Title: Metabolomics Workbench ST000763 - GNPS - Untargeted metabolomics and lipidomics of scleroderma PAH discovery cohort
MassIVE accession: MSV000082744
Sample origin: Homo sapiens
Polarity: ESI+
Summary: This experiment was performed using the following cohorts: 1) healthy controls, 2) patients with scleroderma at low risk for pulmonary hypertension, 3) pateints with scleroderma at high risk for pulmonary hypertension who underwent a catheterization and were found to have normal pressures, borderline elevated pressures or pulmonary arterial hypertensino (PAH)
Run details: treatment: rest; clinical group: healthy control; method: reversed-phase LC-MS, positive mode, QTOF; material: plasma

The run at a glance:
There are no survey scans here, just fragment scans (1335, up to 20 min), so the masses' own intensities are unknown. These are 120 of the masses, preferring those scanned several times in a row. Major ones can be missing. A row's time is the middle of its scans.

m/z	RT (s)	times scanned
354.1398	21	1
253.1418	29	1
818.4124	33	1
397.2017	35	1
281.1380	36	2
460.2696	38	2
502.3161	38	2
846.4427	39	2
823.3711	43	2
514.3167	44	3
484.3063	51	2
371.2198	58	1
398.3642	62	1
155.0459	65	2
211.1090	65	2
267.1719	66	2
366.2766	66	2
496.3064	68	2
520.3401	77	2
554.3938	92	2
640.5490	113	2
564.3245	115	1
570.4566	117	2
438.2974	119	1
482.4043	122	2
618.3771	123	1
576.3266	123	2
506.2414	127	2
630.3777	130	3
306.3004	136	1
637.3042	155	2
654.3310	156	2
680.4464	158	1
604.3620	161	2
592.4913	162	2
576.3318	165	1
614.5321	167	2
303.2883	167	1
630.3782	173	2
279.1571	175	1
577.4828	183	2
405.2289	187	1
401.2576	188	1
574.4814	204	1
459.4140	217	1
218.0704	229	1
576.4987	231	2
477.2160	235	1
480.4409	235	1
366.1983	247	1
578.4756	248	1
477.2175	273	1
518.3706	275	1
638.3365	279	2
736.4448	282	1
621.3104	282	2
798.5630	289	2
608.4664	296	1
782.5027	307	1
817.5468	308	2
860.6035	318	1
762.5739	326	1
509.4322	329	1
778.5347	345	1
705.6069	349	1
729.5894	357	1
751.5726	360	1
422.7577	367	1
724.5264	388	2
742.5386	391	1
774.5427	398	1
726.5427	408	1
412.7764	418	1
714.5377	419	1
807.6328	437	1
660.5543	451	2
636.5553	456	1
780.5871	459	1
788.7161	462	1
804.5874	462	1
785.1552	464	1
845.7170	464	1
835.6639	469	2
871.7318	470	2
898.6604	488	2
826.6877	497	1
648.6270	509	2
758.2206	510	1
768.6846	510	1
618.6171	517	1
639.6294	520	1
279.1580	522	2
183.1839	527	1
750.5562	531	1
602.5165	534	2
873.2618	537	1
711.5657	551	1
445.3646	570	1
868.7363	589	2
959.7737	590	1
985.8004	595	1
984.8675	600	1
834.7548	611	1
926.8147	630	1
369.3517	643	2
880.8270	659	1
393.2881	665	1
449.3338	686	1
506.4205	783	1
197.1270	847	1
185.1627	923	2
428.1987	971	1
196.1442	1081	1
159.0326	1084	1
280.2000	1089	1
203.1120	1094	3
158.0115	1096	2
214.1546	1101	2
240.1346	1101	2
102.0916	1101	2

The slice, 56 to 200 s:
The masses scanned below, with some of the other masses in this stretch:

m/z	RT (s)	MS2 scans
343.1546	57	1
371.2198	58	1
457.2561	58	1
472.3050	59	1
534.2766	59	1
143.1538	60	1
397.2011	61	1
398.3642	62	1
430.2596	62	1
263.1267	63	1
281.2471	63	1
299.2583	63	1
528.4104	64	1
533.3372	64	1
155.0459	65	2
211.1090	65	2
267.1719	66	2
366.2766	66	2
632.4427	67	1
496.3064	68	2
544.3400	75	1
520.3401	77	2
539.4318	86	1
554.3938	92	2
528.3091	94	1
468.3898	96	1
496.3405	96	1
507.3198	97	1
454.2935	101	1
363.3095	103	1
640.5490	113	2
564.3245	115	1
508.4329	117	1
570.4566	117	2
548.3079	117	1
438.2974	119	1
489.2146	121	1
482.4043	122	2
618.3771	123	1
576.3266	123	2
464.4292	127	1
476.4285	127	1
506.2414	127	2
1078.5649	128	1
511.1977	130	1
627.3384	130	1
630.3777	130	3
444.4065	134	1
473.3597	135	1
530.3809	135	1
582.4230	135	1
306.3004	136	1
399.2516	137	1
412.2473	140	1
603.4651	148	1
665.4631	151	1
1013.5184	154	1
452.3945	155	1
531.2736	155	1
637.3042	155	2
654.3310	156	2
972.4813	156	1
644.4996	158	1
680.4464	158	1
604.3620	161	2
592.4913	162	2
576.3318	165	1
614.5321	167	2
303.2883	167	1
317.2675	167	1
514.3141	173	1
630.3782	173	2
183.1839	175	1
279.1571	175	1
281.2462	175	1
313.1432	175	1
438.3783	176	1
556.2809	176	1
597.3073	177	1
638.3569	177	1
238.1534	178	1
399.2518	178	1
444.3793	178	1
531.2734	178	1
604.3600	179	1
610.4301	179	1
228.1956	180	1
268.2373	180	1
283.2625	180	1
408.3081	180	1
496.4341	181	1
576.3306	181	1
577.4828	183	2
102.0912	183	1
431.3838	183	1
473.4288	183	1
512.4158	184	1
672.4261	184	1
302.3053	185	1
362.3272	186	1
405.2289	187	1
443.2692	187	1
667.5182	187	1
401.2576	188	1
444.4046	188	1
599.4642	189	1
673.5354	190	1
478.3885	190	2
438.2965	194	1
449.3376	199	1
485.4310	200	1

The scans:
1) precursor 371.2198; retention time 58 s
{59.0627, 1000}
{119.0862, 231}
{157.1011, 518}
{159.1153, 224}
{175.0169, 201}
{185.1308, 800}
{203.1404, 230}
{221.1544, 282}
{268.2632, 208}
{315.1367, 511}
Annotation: By mass alone: 157.1011 C12H13+, 119.0862 C9H11+.

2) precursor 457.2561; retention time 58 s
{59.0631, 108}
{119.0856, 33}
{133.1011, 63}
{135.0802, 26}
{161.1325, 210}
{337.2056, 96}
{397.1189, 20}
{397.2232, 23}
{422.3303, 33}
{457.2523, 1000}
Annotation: By mass alone: 161.1325 C12H17+, 133.1011 C10H13+, 119.0856 C9H11+.

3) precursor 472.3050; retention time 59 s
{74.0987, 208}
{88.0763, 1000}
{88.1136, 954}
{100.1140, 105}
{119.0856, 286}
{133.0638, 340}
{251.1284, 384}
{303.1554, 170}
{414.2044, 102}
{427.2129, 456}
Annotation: By mass alone: 119.0856 C9H11+, 88.0763 C4H10NO+.

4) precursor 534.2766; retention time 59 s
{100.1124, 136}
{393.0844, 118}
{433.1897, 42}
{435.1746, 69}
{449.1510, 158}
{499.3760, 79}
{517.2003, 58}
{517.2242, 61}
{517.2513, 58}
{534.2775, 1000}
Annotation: Neutral losses: NH3 to 517.2513. By mass alone: 100.1124 C6H14N+.

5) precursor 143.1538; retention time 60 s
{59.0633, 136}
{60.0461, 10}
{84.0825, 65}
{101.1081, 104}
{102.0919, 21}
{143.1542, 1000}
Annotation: C8H19N2+; most likely C8H18N2 as [M+H]+. No structure assigned.

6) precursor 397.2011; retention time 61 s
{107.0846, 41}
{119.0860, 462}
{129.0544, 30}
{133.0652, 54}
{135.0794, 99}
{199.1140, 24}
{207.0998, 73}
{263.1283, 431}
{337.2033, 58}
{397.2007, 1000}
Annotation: Ion formula C24H29O5+; adduct and structure open. Estimated probability 0.94.
Peak formulas, by exact mass:
  397.2007 = C24H29O5+ precursor
  263.1283 = C15H19O4+
  135.0794 = C9H11O+
  133.0652 = C9H9O+
  129.0544 = C6H9O3+
  119.0860 = C9H11+
  107.0846 = C8H11+
Structure candidates for C24H30O6 [M+H-H2O]+, most likely first:
  21% Dimethyldibenzylidene sorbitol, Cc1ccc(C2OC3COC(c4ccc(C)c(C)c4)OC3C(C(O)CO)O2)cc1C
  4% Cc1ccc(C)c(C2OC3COC(c4cc(C)ccc4C)OC3C(C(O)CO)O2)c1
  75% not listed

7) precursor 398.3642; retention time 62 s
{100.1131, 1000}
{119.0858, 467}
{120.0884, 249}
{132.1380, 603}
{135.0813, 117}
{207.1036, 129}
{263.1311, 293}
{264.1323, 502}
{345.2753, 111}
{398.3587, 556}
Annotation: Tentative composition C24H48NO3+. Estimated probability 0.65.
Peak formulas, by exact mass:
  398.3587 = C24H48NO3+ precursor
  135.0813 = C9H11O+
  132.1380 = C7H18NO+
  119.0858 = C9H11+
  100.1131 = C6H14N+

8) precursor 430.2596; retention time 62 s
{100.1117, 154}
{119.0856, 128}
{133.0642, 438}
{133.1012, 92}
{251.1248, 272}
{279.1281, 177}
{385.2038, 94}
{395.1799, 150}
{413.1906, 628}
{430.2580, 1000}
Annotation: Neutral losses: C2H7N to 385.2038. By mass alone: 133.1012 C10H13+, 119.0856 C9H11+, 100.1117 C6H14N+.

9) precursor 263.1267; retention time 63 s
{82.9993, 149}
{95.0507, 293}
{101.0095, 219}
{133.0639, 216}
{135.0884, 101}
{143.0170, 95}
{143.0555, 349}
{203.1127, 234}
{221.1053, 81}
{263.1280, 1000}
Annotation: Tentative composition C15H19O4+. This scan alone may not settle the call.

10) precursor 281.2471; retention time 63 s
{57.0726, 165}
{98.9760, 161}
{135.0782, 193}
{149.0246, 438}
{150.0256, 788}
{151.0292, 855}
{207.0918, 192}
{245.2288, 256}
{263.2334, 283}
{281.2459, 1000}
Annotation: Tentative composition C18H33O2+. This scan alone may not settle the call. Some main peaks are unassigned, so the spectrum may be mixed.

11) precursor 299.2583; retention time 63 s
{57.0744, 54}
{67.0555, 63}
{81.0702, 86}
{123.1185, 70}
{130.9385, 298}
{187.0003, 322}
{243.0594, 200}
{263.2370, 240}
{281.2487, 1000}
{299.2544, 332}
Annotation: Tentative composition C18H35O3+. This scan alone may not settle the call. Estimated probability 0.87.
Peak formulas, by exact mass:
  281.2487 = C18H33O2+
  263.2370 = C18H31O+
  81.0702 = C6H9+

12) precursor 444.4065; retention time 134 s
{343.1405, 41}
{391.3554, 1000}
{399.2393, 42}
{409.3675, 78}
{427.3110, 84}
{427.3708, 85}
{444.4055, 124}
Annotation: Tentative composition C26H54NO4+. This spectrum alone may not be enough to confirm it. Estimated probability 0.55.
Peak formulas, by exact mass:
  444.4055 = C26H54NO4+ precursor
  409.3675 = C26H49O3+
  391.3554 = C26H47O2+
Structure candidates for C26H50O4 [M+NH4]+, most likely first:
  16% Dioctyl sebacate, CCCCCCCCOC(=O)CCCCCCCCC(=O)OCCCCCCCC
  4% bis (2ethylhexyl) sebacate, CCCCC(CC)COC(=O)CCCCCCCCC(=O)OCC(CC)CCCC
  3% bis(6-methylheptyl) decanedioate, CC(C)CCCCCOC(=O)CCCCCCCCC(=O)OCCCCCC(C)C
  77% not listed

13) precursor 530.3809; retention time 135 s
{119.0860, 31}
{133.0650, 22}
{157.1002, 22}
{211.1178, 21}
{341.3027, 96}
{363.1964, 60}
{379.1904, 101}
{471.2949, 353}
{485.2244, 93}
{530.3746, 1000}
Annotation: By mass alone: 119.0860 C9H11+.

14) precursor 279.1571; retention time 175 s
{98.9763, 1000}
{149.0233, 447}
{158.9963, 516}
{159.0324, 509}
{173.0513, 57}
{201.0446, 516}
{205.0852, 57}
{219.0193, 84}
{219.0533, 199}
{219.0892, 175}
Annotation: Reads as calcium adduct ion (CaC10H27N2O4+). Estimated probability 0.73.

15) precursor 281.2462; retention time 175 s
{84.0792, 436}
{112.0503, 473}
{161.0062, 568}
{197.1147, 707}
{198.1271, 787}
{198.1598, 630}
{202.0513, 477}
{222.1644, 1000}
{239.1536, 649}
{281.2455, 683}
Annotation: Not annotated.

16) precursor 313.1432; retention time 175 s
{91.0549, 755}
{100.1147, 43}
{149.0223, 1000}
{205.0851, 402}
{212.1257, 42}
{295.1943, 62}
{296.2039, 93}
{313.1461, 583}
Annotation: Formula candidates: C19H21O4+ 0.91. The first would be C19H20O4 as [M+H]+. Assuming C19H21O4+: fragments: 205.0851 C12H13O3+, 149.0223 C8H5O3+, 91.0549 C7H7+.

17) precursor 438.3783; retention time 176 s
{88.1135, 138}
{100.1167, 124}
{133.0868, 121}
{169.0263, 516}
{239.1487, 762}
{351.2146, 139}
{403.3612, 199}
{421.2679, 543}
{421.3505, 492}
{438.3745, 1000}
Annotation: Neutral losses: NH3 to 421.3505. By mass alone: 133.0868 C6H13O3+. Possible markers: 133.0868 (polyethylene glycol unit).

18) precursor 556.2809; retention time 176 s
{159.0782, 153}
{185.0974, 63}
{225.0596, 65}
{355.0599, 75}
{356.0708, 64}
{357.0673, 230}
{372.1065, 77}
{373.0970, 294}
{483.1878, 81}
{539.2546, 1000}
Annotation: Neutral losses: NH3 to 539.2546.

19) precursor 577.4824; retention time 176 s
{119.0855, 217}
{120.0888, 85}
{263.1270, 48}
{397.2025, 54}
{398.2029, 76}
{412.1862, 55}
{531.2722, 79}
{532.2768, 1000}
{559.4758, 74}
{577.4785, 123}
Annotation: Tentative composition C36H65O5+. This spectrum alone may not be enough to confirm it.

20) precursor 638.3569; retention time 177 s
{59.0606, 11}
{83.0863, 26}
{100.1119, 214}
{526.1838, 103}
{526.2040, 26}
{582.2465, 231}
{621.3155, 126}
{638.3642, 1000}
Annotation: By mass alone: 100.1119 C6H14N+, 83.0863 C6H11+.

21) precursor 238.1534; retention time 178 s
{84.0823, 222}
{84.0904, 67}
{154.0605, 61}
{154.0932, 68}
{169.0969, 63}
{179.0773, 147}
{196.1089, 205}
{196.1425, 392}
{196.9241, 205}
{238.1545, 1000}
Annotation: Neutral losses: C2H2O to 196.1425. By mass alone: 154.0605 C6H8N3O2+.

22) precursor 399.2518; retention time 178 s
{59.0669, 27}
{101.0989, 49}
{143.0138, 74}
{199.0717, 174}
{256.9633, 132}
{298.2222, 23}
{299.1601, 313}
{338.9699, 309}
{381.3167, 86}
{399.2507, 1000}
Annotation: [M+H]+ of C18H39O7P; best candidate, uncertain: Tri(butoxyethyl)phosphate, CCCCOCCOP(=O)(OCCOCCCC)OCCOCCCC.

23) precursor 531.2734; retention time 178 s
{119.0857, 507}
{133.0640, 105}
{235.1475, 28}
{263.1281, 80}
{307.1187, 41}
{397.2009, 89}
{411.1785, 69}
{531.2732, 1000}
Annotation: By mass alone: 119.0857 C9H11+. Formula candidates: C33H39O6+ 0.29; C26H44O9P+ 0.15.

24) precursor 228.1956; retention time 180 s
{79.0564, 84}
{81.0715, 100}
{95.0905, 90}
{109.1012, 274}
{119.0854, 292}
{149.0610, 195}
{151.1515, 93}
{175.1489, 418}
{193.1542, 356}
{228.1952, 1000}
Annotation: Ion formula C13H26NO2+; adduct and structure open. This scan alone may not settle the call.

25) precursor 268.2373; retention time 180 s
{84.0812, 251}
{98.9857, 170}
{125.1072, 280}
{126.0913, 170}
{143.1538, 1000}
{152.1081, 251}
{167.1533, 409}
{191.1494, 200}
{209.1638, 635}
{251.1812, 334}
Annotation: Neutral losses: C3H9N to 209.1638. By mass alone: 143.1538 C8H19N2+, 125.1072 C7H13N2+, 84.0812 C5H10N+. Possible markers: 84.0812 (lysine or pipecolate immonium). Formula candidates: C15H30N3O+ 0.19.

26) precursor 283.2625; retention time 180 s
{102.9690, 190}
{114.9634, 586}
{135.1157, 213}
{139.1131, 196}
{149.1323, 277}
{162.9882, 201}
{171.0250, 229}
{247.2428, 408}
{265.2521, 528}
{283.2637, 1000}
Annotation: Neutral losses: H2O to 265.2521, 2 H2O to 247.2428.

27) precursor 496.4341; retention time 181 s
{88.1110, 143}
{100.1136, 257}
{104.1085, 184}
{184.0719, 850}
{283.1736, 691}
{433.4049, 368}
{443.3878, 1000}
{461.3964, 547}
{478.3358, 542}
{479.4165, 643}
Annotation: Neutral losses: H2O + NH3 to 461.3964. By mass alone: 88.1110 C5H14N+.

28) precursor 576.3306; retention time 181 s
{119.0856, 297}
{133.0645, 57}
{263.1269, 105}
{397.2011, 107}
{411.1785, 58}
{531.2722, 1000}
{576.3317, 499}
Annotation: Neutral losses: C2H7N to 531.2722. By mass alone: 119.0856 C9H11+. Formula candidates: C28H51NO9P+ 0.27; C35H46NO6+ 0.18.

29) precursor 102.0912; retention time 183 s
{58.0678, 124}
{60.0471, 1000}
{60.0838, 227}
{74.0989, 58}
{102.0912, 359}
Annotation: Tentative composition C5H12NO+.

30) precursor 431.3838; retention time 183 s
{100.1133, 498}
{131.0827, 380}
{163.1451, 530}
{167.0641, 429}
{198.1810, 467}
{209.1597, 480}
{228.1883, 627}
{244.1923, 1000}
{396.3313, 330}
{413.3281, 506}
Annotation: No confident match or formula.

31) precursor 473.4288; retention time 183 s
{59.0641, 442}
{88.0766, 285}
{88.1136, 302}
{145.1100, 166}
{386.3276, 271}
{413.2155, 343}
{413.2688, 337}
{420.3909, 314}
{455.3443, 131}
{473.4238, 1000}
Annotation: By mass alone: 88.0766 C4H10NO+.

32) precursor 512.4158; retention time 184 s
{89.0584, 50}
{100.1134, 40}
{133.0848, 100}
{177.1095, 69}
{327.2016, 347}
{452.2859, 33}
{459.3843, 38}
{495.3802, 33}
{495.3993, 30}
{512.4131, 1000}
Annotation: [M+NH4]+ of C26H54O8; a weak lead is Dodecylheptaglycol, CCCCCCCCCCCCOCCOCCOCCOCCOCCOCCOCCO or something close to it. Estimated probability 0.50.
Peak formulas, by exact mass:
  512.4131 = C26H58NO8+ precursor
  327.2016 = C14H31O8+
Structure candidates for C26H54O8 [M+NH4]+, most likely first:
  40% Dodecylheptaglycol, CCCCCCCCCCCCOCCOCCOCCOCCOCCOCCOCCO
  5% CCCCCCOCCOCCOCCOCCOCCOCCOCCOCCCCCC
  55% not listed

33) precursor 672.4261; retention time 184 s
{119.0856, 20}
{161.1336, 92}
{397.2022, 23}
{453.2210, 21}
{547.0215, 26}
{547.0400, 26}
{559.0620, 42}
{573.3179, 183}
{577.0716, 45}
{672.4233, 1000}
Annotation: By mass alone: 119.0856 C9H11+.

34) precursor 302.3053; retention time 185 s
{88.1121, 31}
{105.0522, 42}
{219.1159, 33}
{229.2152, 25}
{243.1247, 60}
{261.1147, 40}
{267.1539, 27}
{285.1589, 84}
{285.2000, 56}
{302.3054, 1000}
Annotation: Tentative composition C18H40NO2+.

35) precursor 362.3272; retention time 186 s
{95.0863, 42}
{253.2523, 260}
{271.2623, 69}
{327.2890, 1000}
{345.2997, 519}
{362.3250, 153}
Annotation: Likely the lipid MG 17:0 (C20H40O4, [M+NH4]+). Estimated probability 0.83.
Peak formulas, by exact mass:
  362.3250 = C20H44NO4+ precursor
  345.2997 = C20H41O4+
  327.2890 = C20H39O3+
  271.2623 = C17H35O2+
  253.2523 = C17H33O+
  95.0863 = C7H11+

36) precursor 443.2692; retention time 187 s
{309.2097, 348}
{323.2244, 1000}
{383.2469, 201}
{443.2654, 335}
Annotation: Neutral losses: C2H4O2 to 383.2469. Formula candidates: C29H35N2O2+ 0.21.

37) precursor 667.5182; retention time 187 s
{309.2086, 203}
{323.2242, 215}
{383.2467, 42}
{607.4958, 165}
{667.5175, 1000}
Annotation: Neutral losses: C2H4O2 to 607.4958. Formula candidates: C36H77O6P2+ 0.22.

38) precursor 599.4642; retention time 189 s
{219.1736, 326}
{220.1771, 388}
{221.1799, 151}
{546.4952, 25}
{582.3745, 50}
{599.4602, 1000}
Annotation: Tentative composition C36H64NaO5+. This ion alone may not settle the call.

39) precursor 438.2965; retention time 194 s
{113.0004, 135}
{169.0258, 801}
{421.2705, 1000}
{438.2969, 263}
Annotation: Neutral losses: NH3 to 421.2705. Formula candidates: C21H45NO6P+ 0.81. Assuming C21H45NO6P+: peaks explained: 421.2705 C21H42O6P+, 169.0258 C4H10O5P+, 113.0004 CH6O4P+.

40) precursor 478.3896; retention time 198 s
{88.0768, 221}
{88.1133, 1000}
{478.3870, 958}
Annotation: Tentative composition C29H52NO4+. This scan alone may not settle the call.

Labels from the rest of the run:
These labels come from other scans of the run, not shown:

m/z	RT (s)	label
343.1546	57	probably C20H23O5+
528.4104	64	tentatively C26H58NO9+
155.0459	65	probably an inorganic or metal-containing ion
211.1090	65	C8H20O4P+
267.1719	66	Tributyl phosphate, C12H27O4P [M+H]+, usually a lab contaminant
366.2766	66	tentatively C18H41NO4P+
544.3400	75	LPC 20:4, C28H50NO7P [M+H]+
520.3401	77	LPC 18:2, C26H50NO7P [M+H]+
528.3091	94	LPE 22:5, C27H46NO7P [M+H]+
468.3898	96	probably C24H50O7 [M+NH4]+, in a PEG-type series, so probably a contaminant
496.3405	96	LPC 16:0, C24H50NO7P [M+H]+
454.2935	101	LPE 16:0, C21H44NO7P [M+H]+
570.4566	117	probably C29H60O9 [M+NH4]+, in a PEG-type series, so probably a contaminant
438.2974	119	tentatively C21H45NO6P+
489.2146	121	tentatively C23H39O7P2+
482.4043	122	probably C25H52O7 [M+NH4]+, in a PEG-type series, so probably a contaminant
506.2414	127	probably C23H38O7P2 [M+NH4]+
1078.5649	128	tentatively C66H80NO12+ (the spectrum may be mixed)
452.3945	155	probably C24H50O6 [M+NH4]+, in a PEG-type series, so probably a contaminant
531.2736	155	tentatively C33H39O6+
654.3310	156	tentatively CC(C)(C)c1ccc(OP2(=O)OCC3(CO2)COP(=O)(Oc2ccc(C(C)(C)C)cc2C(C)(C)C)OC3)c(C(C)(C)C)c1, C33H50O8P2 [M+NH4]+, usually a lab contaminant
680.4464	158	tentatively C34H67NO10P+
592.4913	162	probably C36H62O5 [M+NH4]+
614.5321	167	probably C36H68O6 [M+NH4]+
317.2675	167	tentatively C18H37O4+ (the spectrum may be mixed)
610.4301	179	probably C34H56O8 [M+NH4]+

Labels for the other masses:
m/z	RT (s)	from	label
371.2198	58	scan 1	unknown
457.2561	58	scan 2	unknown
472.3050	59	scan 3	unknown
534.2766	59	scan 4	unknown
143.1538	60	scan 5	probably C8H18N2 [M+H]+
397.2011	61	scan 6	C24H29O5+
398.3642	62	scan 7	tentatively C24H48NO3+
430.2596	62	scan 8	unknown
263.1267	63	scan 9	tentatively C15H19O4+
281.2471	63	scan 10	tentatively C18H33O2+ (the spectrum may be mixed)
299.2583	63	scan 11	tentatively C18H35O3+
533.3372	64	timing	probably [2M+H]+ of the molecule that gives 267.1719 (Tributyl phosphate), usually a lab contaminant
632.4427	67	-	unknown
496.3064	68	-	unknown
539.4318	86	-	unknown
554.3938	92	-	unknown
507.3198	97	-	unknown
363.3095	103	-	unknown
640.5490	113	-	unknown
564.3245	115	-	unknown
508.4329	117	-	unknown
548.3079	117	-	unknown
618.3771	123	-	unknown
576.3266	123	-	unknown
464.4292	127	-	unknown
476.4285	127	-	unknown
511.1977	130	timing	probably [M+Na]+ of the molecule that gives 506.2414 (C23H38O7P2)
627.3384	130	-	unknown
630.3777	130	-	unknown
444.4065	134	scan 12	tentatively C26H54NO4+
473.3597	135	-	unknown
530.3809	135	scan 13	unknown
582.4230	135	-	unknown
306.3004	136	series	likely a PEG-type polymer or detergent, in a series 44.026 Da apart in neutral mass
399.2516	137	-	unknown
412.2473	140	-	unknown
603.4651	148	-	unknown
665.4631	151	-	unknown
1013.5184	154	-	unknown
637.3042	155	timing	probably [M+H]+ of the molecule that gives 654.3310 (C33H50O8P2), usually a lab contaminant
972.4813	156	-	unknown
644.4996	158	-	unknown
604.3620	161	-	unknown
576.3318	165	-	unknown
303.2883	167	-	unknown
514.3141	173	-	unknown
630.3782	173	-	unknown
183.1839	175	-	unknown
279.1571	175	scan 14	probably a calcium adduct ion
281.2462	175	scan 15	unknown
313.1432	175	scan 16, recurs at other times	unknown (perhaps background, or a peak's tail)
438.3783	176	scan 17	unknown
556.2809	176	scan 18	unknown
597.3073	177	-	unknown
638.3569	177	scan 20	unknown
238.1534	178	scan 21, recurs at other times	unknown (perhaps background, or a peak's tail)
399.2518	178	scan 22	tentatively Tri(butoxyethyl)phosphate, C18H39O7P [M+H]+, usually a lab contaminant
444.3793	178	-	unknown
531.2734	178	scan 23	unknown
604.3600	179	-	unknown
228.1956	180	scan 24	probably C13H26NO2+
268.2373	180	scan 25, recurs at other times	unknown (perhaps background, or a peak's tail)
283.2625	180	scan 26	unknown
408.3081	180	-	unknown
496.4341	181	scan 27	unknown
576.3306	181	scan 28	unknown
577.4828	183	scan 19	tentatively C36H65O5+
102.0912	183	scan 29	tentatively C5H12NO+
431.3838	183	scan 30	unknown
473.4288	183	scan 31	unknown
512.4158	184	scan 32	tentatively Dodecylheptaglycol or an isomer, C26H54O8 [M+NH4]+, usually a lab contaminant
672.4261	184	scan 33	unknown
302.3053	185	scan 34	tentatively C18H40NO2+
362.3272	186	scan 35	likely MG 17:0, C20H40O4 [M+NH4]+
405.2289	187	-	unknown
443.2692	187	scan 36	unknown
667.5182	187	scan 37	unknown
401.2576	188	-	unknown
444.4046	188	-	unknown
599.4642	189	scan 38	tentatively C36H64NaO5+
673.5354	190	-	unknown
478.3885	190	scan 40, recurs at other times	tentatively C29H52NO4+ (perhaps background, or a peak's tail)
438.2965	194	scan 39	unknown
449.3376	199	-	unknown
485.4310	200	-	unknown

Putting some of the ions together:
- At 66 s, 2 masses probably come from one molecule, Tributyl phosphate (C12H27O4P), usually a lab contaminant: 267.1719 [M+H]+ and 533.3372 [2M+H]+.
- At 127 s, 2 masses probably come from one molecule, C23H38O7P2: 506.2414 [M+NH4]+ and 511.1977 [M+Na]+.
- At 156 s, 2 masses probably come from one molecule, tentatively CC(C)(C)c1ccc(OP2(=O)OCC3(CO2)COP(=O)(Oc2ccc(C(C)(C)C)cc2C(C)(C)C)OC3)c(C(C)(C)C)c1 (C33H50O8P2), usually a lab contaminant: 654.3310 [M+NH4]+ and 637.3042 [M+H]+.